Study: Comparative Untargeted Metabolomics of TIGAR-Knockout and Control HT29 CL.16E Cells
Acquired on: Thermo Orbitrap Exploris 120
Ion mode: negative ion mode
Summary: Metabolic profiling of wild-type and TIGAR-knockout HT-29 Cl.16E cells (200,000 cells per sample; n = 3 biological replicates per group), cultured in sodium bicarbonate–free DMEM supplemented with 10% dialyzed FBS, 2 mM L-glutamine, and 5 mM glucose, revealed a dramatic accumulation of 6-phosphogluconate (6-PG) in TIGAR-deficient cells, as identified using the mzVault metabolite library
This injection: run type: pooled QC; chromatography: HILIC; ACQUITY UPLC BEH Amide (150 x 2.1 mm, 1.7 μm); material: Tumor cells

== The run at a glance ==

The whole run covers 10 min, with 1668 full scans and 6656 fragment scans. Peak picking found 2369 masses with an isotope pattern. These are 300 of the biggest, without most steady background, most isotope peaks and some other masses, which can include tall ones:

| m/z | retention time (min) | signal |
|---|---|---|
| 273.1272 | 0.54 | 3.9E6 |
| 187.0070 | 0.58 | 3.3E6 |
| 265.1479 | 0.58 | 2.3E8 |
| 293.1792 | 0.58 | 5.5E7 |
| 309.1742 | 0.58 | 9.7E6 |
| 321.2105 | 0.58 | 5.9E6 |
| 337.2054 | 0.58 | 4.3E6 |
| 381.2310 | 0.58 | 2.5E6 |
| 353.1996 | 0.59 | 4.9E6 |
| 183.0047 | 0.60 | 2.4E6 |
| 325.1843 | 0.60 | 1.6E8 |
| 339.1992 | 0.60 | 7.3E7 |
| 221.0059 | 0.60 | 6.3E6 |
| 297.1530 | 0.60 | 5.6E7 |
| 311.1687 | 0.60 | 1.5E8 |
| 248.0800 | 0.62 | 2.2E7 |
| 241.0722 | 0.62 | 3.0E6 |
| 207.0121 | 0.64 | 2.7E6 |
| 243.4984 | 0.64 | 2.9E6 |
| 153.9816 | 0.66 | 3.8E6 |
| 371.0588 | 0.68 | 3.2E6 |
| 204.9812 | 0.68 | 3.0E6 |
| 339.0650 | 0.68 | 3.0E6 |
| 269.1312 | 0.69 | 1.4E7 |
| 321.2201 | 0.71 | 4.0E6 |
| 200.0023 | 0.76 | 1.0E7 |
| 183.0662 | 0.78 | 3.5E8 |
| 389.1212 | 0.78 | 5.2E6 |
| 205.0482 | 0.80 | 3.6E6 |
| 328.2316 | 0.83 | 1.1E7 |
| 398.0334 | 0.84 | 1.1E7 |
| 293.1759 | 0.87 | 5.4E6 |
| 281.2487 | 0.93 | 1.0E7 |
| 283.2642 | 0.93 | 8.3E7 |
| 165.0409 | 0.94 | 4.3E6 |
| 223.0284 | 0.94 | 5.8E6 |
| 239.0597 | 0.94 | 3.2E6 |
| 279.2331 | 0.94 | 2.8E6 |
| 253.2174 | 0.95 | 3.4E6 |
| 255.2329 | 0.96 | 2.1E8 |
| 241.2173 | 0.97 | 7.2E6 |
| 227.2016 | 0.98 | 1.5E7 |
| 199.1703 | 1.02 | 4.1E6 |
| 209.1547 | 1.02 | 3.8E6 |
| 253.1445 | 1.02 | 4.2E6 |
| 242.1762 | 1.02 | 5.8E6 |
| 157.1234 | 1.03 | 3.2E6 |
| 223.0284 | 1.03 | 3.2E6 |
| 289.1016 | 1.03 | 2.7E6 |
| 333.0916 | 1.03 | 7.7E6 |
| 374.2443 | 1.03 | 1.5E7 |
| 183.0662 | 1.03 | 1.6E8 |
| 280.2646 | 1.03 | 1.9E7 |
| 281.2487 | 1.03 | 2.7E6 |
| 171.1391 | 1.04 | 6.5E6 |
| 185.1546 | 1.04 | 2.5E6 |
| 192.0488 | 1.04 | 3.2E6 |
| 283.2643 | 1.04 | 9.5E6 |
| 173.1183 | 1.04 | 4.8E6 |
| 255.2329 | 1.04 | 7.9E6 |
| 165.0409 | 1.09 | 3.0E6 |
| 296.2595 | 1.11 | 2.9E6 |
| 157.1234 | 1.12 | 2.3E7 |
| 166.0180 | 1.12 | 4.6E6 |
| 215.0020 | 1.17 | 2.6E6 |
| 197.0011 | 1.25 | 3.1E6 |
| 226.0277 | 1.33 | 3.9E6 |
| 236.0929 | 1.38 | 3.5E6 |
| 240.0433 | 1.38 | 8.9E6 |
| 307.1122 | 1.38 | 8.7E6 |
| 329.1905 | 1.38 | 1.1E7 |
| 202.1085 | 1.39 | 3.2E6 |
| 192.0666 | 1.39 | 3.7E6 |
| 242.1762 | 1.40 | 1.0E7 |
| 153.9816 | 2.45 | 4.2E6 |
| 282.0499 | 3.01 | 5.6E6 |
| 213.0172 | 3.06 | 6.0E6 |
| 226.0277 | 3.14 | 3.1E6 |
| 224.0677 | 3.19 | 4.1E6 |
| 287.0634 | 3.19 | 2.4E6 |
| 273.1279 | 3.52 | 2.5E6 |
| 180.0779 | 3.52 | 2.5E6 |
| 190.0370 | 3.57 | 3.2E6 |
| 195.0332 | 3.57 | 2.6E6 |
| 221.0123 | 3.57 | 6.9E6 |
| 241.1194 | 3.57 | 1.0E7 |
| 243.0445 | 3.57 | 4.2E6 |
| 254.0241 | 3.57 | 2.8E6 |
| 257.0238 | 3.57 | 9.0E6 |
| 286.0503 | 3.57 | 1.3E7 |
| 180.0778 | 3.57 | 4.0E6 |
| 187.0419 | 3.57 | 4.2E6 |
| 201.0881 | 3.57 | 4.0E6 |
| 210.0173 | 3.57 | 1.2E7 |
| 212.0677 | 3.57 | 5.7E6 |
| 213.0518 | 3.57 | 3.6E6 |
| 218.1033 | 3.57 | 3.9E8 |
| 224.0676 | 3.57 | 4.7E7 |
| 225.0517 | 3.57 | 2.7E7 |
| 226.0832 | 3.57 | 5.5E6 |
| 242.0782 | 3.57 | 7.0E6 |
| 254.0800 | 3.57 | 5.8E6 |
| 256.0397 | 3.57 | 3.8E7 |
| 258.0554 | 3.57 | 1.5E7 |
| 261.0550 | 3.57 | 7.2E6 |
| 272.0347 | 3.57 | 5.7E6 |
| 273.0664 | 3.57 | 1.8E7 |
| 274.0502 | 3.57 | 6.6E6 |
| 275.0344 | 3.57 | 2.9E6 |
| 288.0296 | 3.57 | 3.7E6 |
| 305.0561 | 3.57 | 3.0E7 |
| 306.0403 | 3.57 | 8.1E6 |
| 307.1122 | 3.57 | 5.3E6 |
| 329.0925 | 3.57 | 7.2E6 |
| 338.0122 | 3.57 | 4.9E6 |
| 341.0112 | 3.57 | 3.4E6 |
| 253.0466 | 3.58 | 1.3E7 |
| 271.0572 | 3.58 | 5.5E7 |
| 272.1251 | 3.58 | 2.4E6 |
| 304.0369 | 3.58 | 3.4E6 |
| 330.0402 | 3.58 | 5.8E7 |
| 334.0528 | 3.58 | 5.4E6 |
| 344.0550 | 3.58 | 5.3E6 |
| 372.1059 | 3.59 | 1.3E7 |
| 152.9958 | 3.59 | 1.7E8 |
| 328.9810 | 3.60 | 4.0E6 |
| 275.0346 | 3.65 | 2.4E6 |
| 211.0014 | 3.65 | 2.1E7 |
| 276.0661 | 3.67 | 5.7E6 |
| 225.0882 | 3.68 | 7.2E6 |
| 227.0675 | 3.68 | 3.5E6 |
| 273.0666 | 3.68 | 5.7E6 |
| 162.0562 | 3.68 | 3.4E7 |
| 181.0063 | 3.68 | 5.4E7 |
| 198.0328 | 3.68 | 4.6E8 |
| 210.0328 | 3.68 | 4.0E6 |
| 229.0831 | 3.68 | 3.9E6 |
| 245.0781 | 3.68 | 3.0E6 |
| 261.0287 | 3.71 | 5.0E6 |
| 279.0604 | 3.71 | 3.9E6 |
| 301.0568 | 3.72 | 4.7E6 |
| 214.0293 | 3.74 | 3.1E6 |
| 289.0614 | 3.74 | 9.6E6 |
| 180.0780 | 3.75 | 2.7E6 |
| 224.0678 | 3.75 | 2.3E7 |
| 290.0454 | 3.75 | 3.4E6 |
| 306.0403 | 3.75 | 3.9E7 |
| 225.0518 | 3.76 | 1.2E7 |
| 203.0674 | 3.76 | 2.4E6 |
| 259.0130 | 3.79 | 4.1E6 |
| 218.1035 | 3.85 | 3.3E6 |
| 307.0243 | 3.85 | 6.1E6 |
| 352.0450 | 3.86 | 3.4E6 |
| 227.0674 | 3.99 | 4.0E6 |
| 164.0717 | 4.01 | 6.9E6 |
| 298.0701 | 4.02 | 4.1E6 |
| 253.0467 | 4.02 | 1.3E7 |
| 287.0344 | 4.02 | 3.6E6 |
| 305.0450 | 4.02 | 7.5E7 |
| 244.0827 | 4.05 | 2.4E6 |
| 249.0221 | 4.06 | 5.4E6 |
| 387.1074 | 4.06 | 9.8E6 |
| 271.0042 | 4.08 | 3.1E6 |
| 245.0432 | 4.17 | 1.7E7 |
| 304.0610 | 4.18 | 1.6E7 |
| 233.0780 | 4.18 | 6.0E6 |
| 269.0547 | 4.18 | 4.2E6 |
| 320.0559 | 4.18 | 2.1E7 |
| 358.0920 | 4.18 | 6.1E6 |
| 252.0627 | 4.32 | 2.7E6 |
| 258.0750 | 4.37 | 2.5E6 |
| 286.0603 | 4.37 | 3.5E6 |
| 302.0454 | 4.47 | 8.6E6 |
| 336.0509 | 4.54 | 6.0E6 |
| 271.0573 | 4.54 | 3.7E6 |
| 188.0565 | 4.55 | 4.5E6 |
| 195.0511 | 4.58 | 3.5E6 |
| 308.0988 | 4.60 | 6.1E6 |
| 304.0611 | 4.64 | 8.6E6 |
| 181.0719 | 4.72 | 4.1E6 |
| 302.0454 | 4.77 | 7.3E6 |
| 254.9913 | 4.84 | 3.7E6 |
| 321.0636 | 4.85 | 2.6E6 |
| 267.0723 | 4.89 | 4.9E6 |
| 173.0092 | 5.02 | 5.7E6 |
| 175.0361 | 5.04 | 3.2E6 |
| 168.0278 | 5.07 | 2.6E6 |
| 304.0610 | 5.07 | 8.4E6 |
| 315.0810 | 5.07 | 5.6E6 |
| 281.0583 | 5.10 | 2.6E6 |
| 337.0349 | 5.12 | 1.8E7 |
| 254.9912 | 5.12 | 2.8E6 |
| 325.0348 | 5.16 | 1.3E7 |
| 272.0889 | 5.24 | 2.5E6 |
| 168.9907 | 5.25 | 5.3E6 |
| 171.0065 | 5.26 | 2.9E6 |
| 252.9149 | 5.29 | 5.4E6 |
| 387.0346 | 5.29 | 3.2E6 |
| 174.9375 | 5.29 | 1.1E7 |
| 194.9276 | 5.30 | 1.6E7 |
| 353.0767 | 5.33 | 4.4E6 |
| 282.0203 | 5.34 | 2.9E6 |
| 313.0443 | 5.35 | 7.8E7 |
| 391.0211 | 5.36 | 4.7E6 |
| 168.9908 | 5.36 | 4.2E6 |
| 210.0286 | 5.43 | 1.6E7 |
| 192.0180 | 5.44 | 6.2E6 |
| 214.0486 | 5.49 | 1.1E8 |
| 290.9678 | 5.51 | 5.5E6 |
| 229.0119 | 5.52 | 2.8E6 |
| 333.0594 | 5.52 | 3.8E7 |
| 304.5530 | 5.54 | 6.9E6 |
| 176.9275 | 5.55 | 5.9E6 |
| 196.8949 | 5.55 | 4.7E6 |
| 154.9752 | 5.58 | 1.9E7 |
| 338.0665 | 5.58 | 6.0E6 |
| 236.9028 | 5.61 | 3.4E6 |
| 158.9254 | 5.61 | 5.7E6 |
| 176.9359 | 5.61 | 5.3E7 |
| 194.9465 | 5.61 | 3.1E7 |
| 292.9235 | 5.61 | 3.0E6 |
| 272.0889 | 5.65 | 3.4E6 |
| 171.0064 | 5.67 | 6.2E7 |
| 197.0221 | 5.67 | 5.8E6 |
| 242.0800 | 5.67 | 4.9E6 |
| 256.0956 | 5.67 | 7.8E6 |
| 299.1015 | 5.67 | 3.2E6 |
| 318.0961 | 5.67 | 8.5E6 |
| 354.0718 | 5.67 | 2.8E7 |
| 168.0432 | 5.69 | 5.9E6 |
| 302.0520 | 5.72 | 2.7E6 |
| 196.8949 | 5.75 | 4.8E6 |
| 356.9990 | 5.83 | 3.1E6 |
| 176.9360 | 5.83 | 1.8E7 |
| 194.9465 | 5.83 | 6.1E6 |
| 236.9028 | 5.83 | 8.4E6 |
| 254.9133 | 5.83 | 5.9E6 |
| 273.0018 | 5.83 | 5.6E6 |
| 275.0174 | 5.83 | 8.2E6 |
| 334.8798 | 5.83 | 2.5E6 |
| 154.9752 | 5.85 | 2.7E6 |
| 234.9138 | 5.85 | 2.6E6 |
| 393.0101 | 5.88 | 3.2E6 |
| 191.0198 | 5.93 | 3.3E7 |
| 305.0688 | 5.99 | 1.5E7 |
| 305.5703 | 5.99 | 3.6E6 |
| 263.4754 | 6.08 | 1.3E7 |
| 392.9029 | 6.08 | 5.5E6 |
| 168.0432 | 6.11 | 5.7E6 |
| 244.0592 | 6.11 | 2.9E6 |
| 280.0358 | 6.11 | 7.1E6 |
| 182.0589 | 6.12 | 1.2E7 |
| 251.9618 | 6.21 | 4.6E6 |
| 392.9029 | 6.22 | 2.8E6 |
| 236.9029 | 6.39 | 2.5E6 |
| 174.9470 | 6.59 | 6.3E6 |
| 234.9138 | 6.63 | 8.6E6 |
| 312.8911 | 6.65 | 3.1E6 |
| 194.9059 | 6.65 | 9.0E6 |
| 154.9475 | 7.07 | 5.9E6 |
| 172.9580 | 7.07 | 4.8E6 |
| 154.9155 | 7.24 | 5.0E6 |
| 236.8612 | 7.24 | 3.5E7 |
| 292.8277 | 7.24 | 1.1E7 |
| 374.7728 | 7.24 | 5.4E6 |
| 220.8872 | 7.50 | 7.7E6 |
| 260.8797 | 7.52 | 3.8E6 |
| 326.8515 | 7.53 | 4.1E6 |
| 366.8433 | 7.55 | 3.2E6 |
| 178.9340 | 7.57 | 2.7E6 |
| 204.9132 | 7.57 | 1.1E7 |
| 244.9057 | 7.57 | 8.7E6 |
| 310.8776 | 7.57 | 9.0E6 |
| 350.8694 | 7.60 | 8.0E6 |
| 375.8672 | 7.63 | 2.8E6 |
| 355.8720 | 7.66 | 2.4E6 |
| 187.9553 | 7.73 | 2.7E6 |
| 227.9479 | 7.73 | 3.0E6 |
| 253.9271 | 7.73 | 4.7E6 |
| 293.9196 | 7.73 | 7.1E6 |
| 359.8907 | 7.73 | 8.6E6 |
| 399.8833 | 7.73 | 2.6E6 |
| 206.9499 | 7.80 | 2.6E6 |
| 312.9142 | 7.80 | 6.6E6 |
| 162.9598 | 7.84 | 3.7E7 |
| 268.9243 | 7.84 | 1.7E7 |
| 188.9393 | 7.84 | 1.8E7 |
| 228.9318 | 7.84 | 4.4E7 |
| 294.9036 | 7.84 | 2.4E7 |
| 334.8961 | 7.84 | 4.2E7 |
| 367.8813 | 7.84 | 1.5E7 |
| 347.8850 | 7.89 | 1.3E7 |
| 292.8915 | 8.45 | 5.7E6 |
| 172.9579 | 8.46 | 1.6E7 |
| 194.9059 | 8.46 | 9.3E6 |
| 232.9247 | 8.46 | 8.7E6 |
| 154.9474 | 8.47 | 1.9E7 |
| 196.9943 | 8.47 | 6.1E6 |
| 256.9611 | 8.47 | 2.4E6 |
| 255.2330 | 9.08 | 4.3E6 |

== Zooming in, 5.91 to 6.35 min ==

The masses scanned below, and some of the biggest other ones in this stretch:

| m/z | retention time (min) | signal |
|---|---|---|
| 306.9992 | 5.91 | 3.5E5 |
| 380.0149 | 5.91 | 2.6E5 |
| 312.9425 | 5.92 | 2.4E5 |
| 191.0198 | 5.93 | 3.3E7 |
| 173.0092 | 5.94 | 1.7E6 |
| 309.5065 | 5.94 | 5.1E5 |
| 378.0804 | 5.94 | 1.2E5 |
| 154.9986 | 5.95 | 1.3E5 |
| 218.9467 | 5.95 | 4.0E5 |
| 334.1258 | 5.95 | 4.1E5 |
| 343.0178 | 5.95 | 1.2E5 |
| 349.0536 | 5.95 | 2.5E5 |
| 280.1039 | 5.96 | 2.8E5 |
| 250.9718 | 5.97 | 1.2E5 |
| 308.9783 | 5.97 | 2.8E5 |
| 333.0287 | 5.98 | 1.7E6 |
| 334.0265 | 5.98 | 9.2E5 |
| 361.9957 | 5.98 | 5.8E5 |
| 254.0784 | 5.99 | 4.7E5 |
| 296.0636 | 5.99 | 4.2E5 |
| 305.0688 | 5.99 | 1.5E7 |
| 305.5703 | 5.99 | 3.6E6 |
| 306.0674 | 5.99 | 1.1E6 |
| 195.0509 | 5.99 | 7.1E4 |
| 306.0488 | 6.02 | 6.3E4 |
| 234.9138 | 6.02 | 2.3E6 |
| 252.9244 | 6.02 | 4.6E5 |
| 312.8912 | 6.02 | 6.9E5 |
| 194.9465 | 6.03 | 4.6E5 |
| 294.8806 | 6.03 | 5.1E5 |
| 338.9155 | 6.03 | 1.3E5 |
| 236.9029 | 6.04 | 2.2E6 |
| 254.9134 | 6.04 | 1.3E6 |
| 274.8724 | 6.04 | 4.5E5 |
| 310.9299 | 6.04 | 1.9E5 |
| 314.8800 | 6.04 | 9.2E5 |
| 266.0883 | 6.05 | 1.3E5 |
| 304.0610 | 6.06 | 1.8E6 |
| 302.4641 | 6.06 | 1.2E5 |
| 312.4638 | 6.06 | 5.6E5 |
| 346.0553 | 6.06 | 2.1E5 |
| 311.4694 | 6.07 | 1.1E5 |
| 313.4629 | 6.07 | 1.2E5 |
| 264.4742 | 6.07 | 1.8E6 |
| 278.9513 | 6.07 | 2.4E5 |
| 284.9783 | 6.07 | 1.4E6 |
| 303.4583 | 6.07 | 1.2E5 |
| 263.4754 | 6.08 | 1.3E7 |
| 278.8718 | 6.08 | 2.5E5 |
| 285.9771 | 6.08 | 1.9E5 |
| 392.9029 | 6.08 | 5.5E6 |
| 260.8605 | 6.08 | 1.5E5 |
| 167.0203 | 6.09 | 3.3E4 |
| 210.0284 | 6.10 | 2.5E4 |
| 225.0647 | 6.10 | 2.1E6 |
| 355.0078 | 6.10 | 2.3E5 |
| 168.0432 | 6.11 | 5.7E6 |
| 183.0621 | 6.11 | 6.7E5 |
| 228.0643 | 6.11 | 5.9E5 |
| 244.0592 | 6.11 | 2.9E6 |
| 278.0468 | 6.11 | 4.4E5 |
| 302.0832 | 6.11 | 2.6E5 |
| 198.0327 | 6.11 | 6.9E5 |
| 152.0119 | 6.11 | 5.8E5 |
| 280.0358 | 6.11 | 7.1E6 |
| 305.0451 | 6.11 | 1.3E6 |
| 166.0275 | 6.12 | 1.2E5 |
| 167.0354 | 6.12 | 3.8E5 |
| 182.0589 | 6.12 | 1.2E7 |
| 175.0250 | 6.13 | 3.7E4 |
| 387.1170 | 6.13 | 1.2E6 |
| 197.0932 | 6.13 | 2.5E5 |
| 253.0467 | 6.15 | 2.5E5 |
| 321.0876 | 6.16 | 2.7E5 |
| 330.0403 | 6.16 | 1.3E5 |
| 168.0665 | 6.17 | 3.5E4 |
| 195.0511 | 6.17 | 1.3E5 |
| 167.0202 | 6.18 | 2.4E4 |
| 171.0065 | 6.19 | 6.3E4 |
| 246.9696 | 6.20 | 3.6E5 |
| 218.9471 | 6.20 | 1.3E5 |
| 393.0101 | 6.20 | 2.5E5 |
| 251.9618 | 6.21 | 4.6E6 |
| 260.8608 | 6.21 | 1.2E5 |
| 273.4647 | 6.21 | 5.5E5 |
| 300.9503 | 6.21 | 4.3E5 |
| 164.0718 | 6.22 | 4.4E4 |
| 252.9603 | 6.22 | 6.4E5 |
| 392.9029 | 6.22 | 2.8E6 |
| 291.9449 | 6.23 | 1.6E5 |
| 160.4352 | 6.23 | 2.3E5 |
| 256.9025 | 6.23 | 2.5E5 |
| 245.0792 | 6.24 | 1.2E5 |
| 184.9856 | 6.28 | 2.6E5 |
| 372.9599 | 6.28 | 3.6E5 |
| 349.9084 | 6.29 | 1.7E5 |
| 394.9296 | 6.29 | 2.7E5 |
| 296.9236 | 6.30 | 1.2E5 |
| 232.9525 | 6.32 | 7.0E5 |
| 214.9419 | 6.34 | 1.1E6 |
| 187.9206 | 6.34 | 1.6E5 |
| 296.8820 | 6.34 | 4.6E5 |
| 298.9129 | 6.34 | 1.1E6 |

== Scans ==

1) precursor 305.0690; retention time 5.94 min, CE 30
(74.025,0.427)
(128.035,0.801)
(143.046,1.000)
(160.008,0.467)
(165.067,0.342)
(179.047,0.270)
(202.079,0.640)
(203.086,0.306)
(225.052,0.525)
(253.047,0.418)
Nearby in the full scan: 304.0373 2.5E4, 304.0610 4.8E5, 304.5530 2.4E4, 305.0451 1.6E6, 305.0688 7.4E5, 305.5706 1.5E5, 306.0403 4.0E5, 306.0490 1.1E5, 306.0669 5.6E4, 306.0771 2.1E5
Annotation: Likely multiply charged ion. This ion alone may not settle the call. The spectrum may be mixed.

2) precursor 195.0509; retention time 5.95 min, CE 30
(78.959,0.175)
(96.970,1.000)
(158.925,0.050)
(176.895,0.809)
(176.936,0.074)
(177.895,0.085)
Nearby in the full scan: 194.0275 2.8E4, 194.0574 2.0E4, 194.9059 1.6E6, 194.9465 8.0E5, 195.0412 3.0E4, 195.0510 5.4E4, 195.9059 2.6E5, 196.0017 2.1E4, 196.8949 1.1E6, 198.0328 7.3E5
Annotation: Ion formula C6H11O7-; adduct and structure open. A better scan would help confirm this. Some main peaks are unassigned, so the spectrum may be mixed. The spectrum may be mixed.

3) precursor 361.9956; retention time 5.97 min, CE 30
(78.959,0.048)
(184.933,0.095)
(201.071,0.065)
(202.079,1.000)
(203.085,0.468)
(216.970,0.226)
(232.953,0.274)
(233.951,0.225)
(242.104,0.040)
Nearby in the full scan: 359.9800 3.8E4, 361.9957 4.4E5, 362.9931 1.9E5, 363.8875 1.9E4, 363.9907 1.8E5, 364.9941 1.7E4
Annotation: Likely inorganic or metal-containing ion.

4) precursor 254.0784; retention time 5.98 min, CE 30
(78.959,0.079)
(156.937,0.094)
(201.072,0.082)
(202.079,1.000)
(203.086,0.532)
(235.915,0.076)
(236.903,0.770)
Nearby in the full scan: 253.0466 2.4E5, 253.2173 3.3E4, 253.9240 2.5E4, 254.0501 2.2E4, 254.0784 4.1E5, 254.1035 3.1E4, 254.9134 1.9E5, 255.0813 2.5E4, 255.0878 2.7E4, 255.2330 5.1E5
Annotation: Ion formula C10H12N3O5-; adduct and structure open. This ion alone may not settle the call. Some main peaks are unassigned, so the spectrum may be mixed.

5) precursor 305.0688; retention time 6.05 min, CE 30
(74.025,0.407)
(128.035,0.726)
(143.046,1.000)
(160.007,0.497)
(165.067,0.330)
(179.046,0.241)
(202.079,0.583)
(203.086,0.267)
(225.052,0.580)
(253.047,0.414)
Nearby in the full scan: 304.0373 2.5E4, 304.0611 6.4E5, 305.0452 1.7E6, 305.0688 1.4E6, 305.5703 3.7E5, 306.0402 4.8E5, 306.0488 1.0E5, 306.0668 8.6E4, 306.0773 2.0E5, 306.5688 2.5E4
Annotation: Likely multiply charged ion. This ion alone may not settle the call. The spectrum may be mixed.

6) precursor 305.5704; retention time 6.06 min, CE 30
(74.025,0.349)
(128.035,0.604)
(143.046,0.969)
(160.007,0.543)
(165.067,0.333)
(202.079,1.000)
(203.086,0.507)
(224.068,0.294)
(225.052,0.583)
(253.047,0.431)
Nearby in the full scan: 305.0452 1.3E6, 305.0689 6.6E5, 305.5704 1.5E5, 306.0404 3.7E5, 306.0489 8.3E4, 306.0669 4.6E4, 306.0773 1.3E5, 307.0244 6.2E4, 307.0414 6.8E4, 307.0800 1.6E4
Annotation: By mass alone: 74.025 C2H4NO2-. Commonly read as 74.025 (glycinate), though other structures fit. The spectrum may be mixed.

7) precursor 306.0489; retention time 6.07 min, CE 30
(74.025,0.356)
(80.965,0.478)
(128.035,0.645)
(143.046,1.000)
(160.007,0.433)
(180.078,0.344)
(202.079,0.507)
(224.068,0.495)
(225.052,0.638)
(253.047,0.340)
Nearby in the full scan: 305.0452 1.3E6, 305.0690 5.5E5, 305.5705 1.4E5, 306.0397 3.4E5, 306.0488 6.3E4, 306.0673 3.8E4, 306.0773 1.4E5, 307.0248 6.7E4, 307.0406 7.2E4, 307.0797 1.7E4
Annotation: [M-H]- of C9H14N3O7P; best candidate, uncertain: 2'-deoxycytidine 5'-monophosphate, Nc1ccn(C2CC(O)C(COP(=O)(O)O)O2)c(=O)n1. A better scan would help confirm this. The spectrum may be mixed.
Chance of each structure for C9H14N3O7P [M-H]-:
- 0.58 2'-deoxycytidine 5'-monophosphate, Nc1ccn(C2CC(O)C(COP(=O)(O)O)O2)c(=O)n1
- 0.03 Nc1ccn(C2CC(O)(P(=O)(O)O)C(CO)O2)c(=O)n1
- 0.39 not listed
Peak assignments:
- 74.025 C2H4NO2-
- 128.035 C5H6NO3- loss of C4H7N2O4P
- 143.046 C5H7N2O3- loss of C4H6NO4P
- 180.078 C8H10N3O2- loss of CH3O5P
- 224.068 C9H10N3O4- loss of H3O3P

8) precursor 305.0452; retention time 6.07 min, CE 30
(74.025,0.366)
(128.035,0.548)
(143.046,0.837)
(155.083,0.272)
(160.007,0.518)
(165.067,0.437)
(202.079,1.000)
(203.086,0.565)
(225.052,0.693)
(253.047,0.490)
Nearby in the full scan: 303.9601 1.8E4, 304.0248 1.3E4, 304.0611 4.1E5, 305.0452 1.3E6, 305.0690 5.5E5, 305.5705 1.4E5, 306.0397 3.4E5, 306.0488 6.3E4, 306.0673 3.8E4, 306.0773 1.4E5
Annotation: Tentative composition C10H13N2O7S-.
Peak assignments:
- 74.025 C2H4NO2-
- 128.035 C5H6NO3- loss of C5H7NO4S
- 143.046 C5H7N2O3- loss of C5H6O4S
- 155.083 C7H11N2O2- loss of C3H2O5S
- 160.007 C5H6NO3S- loss of C5H7NO4
- 165.067 C8H9N2O2- loss of C2H4O5S
- 225.052 C9H9N2O5- loss of CH4O2S
- 253.047 C10H9N2O6-

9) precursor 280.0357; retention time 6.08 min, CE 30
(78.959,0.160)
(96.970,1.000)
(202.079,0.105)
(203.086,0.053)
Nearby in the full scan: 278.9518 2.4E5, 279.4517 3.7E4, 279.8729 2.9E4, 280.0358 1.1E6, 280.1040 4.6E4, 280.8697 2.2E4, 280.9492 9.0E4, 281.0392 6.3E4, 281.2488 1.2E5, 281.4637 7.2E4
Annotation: Likely inorganic or metal-containing ion.

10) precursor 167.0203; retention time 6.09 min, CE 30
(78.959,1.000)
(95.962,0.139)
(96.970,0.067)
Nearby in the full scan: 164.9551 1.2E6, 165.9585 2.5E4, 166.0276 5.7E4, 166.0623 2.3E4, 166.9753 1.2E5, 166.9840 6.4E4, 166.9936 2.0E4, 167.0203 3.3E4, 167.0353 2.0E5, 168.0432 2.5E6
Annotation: Likely inorganic or metal-containing ion. The spectrum may be mixed.

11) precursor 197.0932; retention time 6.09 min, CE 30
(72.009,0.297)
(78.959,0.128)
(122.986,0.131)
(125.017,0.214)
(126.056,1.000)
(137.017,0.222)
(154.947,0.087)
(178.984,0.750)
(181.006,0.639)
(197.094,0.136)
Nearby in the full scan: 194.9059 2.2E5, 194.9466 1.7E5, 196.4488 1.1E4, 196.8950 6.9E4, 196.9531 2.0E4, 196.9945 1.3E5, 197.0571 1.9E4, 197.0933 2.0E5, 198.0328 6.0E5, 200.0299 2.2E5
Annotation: By mass alone: 126.056 C6H8NO2-, 72.009 C2H2NO2-. The spectrum may be mixed.

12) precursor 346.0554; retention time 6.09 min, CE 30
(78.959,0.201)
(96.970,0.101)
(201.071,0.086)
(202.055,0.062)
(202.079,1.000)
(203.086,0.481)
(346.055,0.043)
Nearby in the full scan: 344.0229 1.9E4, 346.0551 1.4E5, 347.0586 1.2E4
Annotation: Tentative composition C10H13N5O7P-. Some main peaks are unassigned, so the spectrum may be mixed.

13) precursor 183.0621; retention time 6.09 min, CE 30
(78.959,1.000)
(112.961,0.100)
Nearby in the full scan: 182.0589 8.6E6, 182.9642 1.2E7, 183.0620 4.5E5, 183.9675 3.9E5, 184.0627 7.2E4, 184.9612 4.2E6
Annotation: Likely formula C5H14NO4P ([M-H]-, ion C5H13NO4P-). Likely class: Organic phosphoric acids and derivatives. The selected precursor is its M+1 isotope peak. The spectrum may be mixed.

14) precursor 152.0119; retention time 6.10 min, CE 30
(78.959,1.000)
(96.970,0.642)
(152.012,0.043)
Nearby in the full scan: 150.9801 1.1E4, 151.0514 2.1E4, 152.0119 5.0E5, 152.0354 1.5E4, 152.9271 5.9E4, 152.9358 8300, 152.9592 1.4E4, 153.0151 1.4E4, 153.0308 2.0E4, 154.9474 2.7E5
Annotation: Likely formula C3H8NO4P ([M-H]-, ion C3H7NO4P-).
Peak assignments:
- 78.959 O3P- loss of C3H7NO
- 96.970 H2O4P- loss of C3H5N
- 152.012 C3H7NO4P- precursor

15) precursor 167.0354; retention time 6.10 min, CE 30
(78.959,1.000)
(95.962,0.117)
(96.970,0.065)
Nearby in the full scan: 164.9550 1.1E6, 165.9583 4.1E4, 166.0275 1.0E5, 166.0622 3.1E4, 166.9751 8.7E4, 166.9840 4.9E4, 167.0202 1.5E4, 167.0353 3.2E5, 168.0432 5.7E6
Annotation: Likely inorganic or metal-containing ion.

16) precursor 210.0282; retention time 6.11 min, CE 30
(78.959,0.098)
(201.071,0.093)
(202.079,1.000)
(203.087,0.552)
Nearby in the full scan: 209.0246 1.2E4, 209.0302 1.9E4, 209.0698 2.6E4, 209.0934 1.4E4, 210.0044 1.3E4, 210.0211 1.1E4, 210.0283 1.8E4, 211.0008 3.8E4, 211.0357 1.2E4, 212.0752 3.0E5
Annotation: Ion formula C4H9N3O5P-; adduct and structure open. Some main peaks are unassigned, so the spectrum may be mixed. The spectrum may be mixed.

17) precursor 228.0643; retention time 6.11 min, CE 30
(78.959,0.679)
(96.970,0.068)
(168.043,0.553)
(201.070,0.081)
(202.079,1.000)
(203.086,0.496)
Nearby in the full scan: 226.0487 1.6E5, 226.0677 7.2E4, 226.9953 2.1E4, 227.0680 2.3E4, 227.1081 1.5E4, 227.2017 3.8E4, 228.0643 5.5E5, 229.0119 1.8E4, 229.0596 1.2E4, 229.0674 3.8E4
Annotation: Ion formula C6H15NO6P-; adduct and structure open. Some main peaks are unassigned, so the spectrum may be mixed.

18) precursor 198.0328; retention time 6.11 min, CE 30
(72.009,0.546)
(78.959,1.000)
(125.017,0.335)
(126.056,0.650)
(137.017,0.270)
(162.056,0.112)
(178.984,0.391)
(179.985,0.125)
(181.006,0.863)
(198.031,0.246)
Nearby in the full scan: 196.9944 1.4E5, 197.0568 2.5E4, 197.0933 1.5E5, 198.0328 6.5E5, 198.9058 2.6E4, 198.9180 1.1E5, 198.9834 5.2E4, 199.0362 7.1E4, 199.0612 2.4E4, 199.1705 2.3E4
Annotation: [M-H]- of C9H10ClNO2; best candidate, uncertain: 2-Chloro-phenylalanine, NC(Cc1ccccc1Cl)C(=O)O. Likely class: Carboxylic acids and derivatives.
Chance of each structure for C9H10ClNO2 [M-H]-:
- 0.67 2-Chloro-phenylalanine, NC(Cc1ccccc1Cl)C(=O)O
- 0.04 3-chloro-phenylalanine, NC(Cc1cccc(Cl)c1)C(=O)O
- 0.04 Fenclonine, NC(Cc1ccc(Cl)cc1)C(=O)O
- 0.25 not listed
Peak assignments:
- 72.009 C2H2NO2- loss of C7H7Cl
- 78.959 CClO2- loss of C8H9N
- 125.017 C7H6Cl- loss of C2H3NO2
- 126.056 C6H8NO2- loss of C3HCl
- 137.017 C8H6Cl- loss of CH3NO2
- 162.056 C9H8NO2- loss of HCl
- 181.006 C9H6ClO2- loss of NH3
- 198.031 C9H9ClNO2- precursor

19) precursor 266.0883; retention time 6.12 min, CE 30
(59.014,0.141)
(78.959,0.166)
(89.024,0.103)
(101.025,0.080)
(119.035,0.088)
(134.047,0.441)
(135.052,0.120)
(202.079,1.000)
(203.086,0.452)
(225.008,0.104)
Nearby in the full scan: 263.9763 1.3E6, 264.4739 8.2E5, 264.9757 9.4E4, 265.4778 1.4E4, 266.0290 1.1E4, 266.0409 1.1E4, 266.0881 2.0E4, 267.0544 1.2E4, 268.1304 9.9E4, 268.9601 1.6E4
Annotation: By mass alone: 134.047 C5H4N5-, 119.035 C4H7O4-, 101.025 C4H5O3-, 89.024 C3H5O3-, 59.014 C2H3O2-. Commonly read as 134.047 (deprotonated adenine), though other structures fit. The spectrum may be mixed.

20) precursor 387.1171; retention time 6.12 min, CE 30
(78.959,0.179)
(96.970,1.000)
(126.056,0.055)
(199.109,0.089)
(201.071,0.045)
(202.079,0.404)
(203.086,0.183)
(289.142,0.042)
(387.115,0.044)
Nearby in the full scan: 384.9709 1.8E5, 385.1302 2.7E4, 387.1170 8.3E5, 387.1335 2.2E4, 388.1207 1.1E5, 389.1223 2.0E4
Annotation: Likely formula C12H25N2O10P ([M-H]-, ion C12H24N2O10P-).
Peak assignments:
- 78.959 O3P-
- 96.970 H2O4P-
- 126.056 C6H8NO2-
- 199.109 C9H15N2O3- loss of C3H9O7P
- 387.115 C12H24N2O10P- precursor

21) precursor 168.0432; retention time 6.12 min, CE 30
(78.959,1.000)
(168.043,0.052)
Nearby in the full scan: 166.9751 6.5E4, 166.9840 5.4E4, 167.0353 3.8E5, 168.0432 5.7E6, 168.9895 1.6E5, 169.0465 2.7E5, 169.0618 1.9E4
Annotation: Likely formula C4H12NO4P ([M-H]-, ion C4H11NO4P-). Likely class: Organic phosphoric acids and derivatives.
Chance of each structure for C4H12NO4P [M-H]-:
- 0.46 Demanyl phosphate, CN(C)CCOP(=O)(O)O
- 0.09 2-(ethylamino)ethyl dihydrogen phosphate, CCNCCOP(=O)(O)O
- 0.03 (2-amino-2-methylpropyl) dihydrogen phosphate, CC(C)(N)COP(=O)(O)O
- 0.42 not listed
Peak assignments:
- 78.959 O3P- loss of C4H11NO
- 168.043 C4H11NO4P- precursor

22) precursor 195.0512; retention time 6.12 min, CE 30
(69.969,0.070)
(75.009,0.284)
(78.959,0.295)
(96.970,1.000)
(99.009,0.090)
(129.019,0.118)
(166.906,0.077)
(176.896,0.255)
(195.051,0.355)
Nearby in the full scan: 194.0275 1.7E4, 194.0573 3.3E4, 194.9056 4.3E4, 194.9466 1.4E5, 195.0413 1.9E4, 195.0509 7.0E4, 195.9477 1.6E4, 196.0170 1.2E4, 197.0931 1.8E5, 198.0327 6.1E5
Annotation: Tentative composition C6H11O7-. This ion alone may not settle the call. Some main peaks are unassigned, so the spectrum may be mixed. The spectrum may be mixed.

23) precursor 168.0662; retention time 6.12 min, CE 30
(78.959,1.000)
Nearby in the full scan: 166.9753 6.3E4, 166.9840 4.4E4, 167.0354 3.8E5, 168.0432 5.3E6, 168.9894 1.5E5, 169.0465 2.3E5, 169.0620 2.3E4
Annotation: Likely inorganic or metal-containing ion. A better scan would help confirm this. The spectrum may be mixed.

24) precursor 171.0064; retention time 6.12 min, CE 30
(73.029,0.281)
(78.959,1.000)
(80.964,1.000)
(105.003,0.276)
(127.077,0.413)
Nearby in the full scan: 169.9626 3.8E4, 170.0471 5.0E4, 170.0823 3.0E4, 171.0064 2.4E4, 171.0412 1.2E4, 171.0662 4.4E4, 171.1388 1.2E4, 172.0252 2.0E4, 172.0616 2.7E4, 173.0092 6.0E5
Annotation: Likely formula C3H9O6P ([M-H]-, ion C3H8O6P-). The spectrum may be mixed.

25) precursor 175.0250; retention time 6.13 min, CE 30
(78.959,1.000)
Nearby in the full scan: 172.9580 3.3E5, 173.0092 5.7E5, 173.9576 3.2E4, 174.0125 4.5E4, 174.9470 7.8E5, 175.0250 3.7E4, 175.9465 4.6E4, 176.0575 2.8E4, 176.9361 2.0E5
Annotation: Likely inorganic or metal-containing ion. The spectrum may be mixed.

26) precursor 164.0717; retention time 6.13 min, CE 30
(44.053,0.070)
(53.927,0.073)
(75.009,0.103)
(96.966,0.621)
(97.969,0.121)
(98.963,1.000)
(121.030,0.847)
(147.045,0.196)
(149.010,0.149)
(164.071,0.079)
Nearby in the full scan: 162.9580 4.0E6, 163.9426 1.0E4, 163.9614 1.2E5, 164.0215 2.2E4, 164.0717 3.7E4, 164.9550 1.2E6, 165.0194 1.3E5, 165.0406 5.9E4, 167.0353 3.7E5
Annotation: Ion formula C9H10NO2-; adduct and structure open. The spectrum may be mixed.

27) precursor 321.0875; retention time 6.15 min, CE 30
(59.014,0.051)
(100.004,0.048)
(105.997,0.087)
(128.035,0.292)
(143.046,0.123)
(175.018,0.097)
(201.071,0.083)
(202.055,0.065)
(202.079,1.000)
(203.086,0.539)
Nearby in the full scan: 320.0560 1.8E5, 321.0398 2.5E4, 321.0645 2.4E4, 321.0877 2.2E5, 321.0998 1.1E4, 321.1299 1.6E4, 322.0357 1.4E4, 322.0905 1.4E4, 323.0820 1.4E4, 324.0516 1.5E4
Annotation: By mass alone: 143.046 C5H7N2O3-, 128.035 C5H6NO3-, 59.014 C2H3O2-. Formula candidates: C18H13N2O4-, score 0.29.

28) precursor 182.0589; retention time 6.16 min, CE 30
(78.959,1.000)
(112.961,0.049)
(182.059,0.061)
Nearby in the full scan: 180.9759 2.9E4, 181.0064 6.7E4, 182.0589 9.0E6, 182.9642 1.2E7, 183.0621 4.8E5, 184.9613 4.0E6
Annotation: Likely formula C5H14NO4P ([M-H]-, ion C5H13NO4P-). Likely class: Organic phosphoric acids and derivatives.
Peak assignments:
- 78.959 O3P- loss of C5H13NO
- 182.059 C5H13NO4P- precursor

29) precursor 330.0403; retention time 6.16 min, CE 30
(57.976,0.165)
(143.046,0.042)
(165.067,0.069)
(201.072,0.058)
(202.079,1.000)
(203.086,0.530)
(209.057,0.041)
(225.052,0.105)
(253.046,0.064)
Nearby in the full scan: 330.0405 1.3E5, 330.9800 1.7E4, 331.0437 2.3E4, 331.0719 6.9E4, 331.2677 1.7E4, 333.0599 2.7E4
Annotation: Tentative composition C11H12N3O7S-. The call may need more than this one scan. Some main peaks are unassigned, so the spectrum may be mixed.

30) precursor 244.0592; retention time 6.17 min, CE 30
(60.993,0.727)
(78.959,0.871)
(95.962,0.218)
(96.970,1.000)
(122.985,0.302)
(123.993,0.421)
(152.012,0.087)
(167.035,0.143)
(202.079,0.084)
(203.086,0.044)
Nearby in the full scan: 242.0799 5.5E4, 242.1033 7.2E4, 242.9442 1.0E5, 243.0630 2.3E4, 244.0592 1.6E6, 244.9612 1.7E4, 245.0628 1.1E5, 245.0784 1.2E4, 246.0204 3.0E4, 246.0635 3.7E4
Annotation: Formula only (level 4): ion C6H15NO7P-; adduct uncertain.
Peak assignments:
- 60.993 CHO3- loss of C5H14NO4P
- 78.959 O3P- loss of C6H15NO4
- 96.970 H2O4P- loss of C6H13NO3
- 122.985 C2H4O4P- loss of C4H11NO3
- 152.012 C3H7NO4P- loss of C3H8O3

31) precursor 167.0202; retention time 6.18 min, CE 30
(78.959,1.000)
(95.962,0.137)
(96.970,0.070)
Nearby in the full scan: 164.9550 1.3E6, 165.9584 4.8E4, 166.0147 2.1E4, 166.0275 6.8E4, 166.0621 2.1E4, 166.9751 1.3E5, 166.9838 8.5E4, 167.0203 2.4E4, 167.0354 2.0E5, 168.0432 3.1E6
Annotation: Likely inorganic or metal-containing ion. The spectrum may be mixed.

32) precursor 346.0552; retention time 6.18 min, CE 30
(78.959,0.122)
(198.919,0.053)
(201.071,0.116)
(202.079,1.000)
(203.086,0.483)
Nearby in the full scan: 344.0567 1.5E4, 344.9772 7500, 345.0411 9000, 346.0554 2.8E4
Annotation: Tentative composition C10H13N5O7P-. Some main peaks are unassigned, so the spectrum may be mixed.

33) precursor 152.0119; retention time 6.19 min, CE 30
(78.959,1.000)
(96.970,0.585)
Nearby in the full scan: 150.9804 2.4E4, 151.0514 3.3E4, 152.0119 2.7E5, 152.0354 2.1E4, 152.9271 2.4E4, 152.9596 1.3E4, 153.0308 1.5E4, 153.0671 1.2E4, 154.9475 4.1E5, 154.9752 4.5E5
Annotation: Likely formula C3H8NO4P ([M-H]-, ion C3H7NO4P-).
Peak assignments:
- 78.959 O3P- loss of C3H7NO
- 96.970 H2O4P- loss of C3H5N

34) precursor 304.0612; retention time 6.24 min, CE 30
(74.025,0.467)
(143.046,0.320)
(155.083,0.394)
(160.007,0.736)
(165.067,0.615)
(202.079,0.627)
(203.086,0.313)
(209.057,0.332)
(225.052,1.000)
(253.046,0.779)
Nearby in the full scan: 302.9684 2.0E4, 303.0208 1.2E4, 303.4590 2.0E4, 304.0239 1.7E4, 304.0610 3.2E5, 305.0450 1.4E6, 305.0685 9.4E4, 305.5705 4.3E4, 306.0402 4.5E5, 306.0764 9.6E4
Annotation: Formula candidates: C10H14N3O6S-, score 0.76. If right, neutral C10H15N3O6S, [M-H]-. Under C10H14N3O6S-: fragments: 253.046 C10H9N2O6-, 225.052 C9H9N2O5-, 209.057 C9H9N2O4-, 165.067 C8H9N2O2-, 160.007 C5H6NO3S-, 155.083 C7H11N2O2-, 143.046 C5H7N2O3-, 74.025 C2H4NO2-.

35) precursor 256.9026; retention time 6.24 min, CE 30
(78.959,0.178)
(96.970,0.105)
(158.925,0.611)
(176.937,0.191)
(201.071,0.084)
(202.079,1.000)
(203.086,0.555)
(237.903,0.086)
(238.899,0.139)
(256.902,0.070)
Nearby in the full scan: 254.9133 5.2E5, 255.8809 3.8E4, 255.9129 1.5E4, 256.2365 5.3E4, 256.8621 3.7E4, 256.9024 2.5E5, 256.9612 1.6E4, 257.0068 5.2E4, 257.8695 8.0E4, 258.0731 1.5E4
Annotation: Precursor loses HPO3 to 176.937, H3PO4 to 158.925.

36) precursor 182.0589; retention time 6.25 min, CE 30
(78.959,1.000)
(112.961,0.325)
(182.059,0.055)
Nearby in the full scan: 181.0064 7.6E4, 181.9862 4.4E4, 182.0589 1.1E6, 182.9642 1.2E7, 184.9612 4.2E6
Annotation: Likely inorganic or metal-containing ion.

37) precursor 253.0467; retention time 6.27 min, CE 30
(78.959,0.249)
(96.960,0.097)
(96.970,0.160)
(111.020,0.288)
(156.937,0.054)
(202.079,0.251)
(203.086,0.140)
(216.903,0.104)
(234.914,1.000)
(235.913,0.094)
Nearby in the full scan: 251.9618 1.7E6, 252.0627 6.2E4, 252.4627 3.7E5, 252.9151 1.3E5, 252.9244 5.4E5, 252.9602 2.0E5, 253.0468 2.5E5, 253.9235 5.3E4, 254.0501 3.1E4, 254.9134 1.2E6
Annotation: Likely inorganic or metal-containing ion. The spectrum may be mixed.

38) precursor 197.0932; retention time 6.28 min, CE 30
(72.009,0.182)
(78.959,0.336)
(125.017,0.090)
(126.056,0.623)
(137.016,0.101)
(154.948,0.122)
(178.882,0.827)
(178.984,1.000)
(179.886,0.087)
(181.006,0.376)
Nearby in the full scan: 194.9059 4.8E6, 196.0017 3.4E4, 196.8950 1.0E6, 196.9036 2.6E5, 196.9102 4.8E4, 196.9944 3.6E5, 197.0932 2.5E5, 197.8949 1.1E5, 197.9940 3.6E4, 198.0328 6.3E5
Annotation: By mass alone: 126.056 C6H8NO2-, 72.009 C2H2NO2-. The spectrum may be mixed.

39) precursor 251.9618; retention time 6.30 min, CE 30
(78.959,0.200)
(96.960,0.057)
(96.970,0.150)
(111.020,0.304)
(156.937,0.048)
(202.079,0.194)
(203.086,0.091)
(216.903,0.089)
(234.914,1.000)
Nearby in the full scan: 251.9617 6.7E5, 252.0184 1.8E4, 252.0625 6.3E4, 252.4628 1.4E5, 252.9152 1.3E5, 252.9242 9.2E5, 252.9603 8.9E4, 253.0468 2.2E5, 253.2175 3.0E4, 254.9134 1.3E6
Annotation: Likely multiply charged ion. This ion alone may not settle the call.

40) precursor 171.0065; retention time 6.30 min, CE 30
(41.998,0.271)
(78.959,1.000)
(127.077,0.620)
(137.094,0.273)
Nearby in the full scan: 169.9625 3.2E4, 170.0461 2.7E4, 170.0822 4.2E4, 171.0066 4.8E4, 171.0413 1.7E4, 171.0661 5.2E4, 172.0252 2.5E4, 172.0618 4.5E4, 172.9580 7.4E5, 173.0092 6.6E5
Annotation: Likely formula C3H9O6P ([M-H]-, ion C3H8O6P-). The spectrum may be mixed.

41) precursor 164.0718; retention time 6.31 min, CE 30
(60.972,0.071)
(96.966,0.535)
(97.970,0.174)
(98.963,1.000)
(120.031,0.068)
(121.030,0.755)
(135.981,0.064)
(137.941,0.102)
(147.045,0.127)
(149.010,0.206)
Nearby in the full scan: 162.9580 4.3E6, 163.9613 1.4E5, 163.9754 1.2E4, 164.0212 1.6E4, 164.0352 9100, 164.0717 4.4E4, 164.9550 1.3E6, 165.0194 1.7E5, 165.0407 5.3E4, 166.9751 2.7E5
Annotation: Ion formula C9H10NO2-; adduct and structure open. The spectrum may be mixed.

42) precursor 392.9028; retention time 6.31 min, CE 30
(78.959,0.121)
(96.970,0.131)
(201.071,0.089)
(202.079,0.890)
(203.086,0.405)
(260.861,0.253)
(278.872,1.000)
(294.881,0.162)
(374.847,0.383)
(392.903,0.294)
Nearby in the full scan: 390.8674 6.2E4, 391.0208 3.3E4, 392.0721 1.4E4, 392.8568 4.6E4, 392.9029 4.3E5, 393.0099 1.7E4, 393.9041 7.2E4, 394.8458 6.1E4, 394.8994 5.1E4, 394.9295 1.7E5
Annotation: Likely inorganic or metal-containing ion.

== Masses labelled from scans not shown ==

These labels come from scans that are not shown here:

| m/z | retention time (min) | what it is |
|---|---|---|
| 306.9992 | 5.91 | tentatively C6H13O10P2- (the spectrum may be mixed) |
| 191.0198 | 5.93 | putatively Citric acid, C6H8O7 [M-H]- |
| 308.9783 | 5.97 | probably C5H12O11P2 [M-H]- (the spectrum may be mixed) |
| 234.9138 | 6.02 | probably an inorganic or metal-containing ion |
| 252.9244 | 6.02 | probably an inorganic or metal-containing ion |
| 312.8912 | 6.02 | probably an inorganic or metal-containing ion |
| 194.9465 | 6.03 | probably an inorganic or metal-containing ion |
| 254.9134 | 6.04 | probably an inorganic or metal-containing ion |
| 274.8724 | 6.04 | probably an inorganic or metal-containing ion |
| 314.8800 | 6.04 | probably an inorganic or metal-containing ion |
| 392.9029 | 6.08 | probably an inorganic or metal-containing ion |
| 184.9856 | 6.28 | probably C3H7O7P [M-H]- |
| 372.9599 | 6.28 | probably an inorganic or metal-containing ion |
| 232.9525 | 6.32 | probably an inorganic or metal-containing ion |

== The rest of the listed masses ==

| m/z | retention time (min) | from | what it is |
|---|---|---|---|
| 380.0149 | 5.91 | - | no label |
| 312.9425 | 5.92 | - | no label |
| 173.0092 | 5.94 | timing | probably [M-H-H2O]- of the molecule that gives 191.0198 (putatively Citric acid) |
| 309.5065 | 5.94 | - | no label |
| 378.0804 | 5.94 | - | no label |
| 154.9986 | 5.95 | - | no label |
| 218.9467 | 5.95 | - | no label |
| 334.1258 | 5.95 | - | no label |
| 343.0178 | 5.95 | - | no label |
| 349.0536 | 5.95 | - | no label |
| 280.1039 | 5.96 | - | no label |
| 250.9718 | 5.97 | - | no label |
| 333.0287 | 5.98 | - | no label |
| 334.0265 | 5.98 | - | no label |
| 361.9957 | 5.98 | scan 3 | probably an inorganic or metal-containing ion |
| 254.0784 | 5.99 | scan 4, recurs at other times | probably C10H12N3O5- (the spectrum may be mixed) (perhaps background, or a peak's tail) |
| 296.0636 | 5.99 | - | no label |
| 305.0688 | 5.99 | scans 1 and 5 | probably a multiply charged ion |
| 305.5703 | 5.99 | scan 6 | no label |
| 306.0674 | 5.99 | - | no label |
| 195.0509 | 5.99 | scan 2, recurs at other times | probably C6H11O7- (the spectrum may be mixed) (perhaps background, or a peak's tail) |
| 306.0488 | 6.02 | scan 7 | tentatively 2'-deoxycytidine 5'-monophosphate, C9H14N3O7P [M-H]- (the spectrum may be mixed) |
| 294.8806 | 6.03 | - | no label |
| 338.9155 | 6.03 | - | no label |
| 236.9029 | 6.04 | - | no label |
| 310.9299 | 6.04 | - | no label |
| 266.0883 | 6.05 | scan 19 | no label |
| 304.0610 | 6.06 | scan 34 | no label |
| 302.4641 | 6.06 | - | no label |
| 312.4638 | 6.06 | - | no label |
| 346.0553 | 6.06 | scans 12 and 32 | tentatively C10H13N5O7P- (the spectrum may be mixed) |
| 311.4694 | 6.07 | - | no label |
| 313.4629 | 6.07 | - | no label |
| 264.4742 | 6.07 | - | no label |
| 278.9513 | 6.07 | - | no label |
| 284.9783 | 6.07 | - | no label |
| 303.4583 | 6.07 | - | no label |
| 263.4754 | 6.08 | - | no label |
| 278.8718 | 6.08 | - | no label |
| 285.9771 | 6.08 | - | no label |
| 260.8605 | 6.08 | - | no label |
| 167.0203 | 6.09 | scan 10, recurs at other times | probably an inorganic or metal-containing ion (perhaps background, or a peak's tail) |
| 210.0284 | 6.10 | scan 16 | probably C4H9N3O5P- (the spectrum may be mixed) |
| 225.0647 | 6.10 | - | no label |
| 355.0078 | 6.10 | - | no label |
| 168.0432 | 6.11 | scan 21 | probably C4H12NO4P [M-H]- |
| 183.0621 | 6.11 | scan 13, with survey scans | probably an isotope peak of 182.0589 |
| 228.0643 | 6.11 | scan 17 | probably C6H15NO6P- (the spectrum may be mixed) |
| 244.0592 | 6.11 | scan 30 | C6H15NO7P- |
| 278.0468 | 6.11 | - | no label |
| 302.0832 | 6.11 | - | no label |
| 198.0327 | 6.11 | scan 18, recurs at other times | tentatively 2-Chloro-phenylalanine, C9H10ClNO2 [M-H]-, often an added standard (perhaps background, or a peak's tail) |
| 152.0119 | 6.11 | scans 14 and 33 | probably C3H8NO4P [M-H]- |
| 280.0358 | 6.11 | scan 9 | probably an inorganic or metal-containing ion |
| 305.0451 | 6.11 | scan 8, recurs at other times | tentatively C10H13N2O7S- (perhaps background, or a peak's tail) |
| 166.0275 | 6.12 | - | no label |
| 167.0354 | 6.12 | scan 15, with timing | probably an in-source fragment of the molecule that gives 244.0592 (C6H15NO7P-) |
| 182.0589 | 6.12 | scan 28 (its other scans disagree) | probably C5H14NO4P [M-H]- |
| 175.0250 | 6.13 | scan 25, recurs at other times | probably an inorganic or metal-containing ion (perhaps background, or a peak's tail) |
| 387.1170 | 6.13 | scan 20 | probably C12H25N2O10P [M-H]- |
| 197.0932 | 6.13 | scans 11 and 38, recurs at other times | no label (perhaps background, or a peak's tail) |
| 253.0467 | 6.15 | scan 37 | probably an inorganic or metal-containing ion |
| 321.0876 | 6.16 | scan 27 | no label |
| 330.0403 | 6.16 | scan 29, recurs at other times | tentatively C11H12N3O7S- (the spectrum may be mixed) (perhaps background, or a peak's tail) |
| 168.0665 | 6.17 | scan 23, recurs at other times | probably an inorganic or metal-containing ion (perhaps background, or a peak's tail) |
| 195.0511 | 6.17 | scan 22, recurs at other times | tentatively C6H11O7- (the spectrum may be mixed) (perhaps background, or a peak's tail) |
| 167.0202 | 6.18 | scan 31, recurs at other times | probably an inorganic or metal-containing ion (perhaps background, or a peak's tail) |
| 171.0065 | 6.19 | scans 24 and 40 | probably C3H9O6P [M-H]- (the spectrum may be mixed) |
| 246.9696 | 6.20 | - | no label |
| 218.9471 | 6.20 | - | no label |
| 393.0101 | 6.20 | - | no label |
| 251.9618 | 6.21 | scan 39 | probably a multiply charged ion |
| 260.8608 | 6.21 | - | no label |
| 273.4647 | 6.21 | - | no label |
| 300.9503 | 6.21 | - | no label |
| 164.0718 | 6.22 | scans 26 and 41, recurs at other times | probably C9H10NO2- (the spectrum may be mixed) (perhaps background, or a peak's tail) |
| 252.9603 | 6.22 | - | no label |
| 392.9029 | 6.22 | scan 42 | probably an inorganic or metal-containing ion |
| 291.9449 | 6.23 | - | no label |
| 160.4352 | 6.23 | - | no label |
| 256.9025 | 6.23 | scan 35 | no label |
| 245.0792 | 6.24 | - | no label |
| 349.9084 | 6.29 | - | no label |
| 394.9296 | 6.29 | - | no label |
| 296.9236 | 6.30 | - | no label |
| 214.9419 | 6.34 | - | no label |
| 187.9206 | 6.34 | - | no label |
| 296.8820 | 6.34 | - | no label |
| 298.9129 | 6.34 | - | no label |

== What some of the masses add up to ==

- At 5.93 min, 2 masses probably come from one molecule, putatively Citric acid (C6H8O7): 191.0198 [M-H]- and 173.0092 [M-H-H2O]-.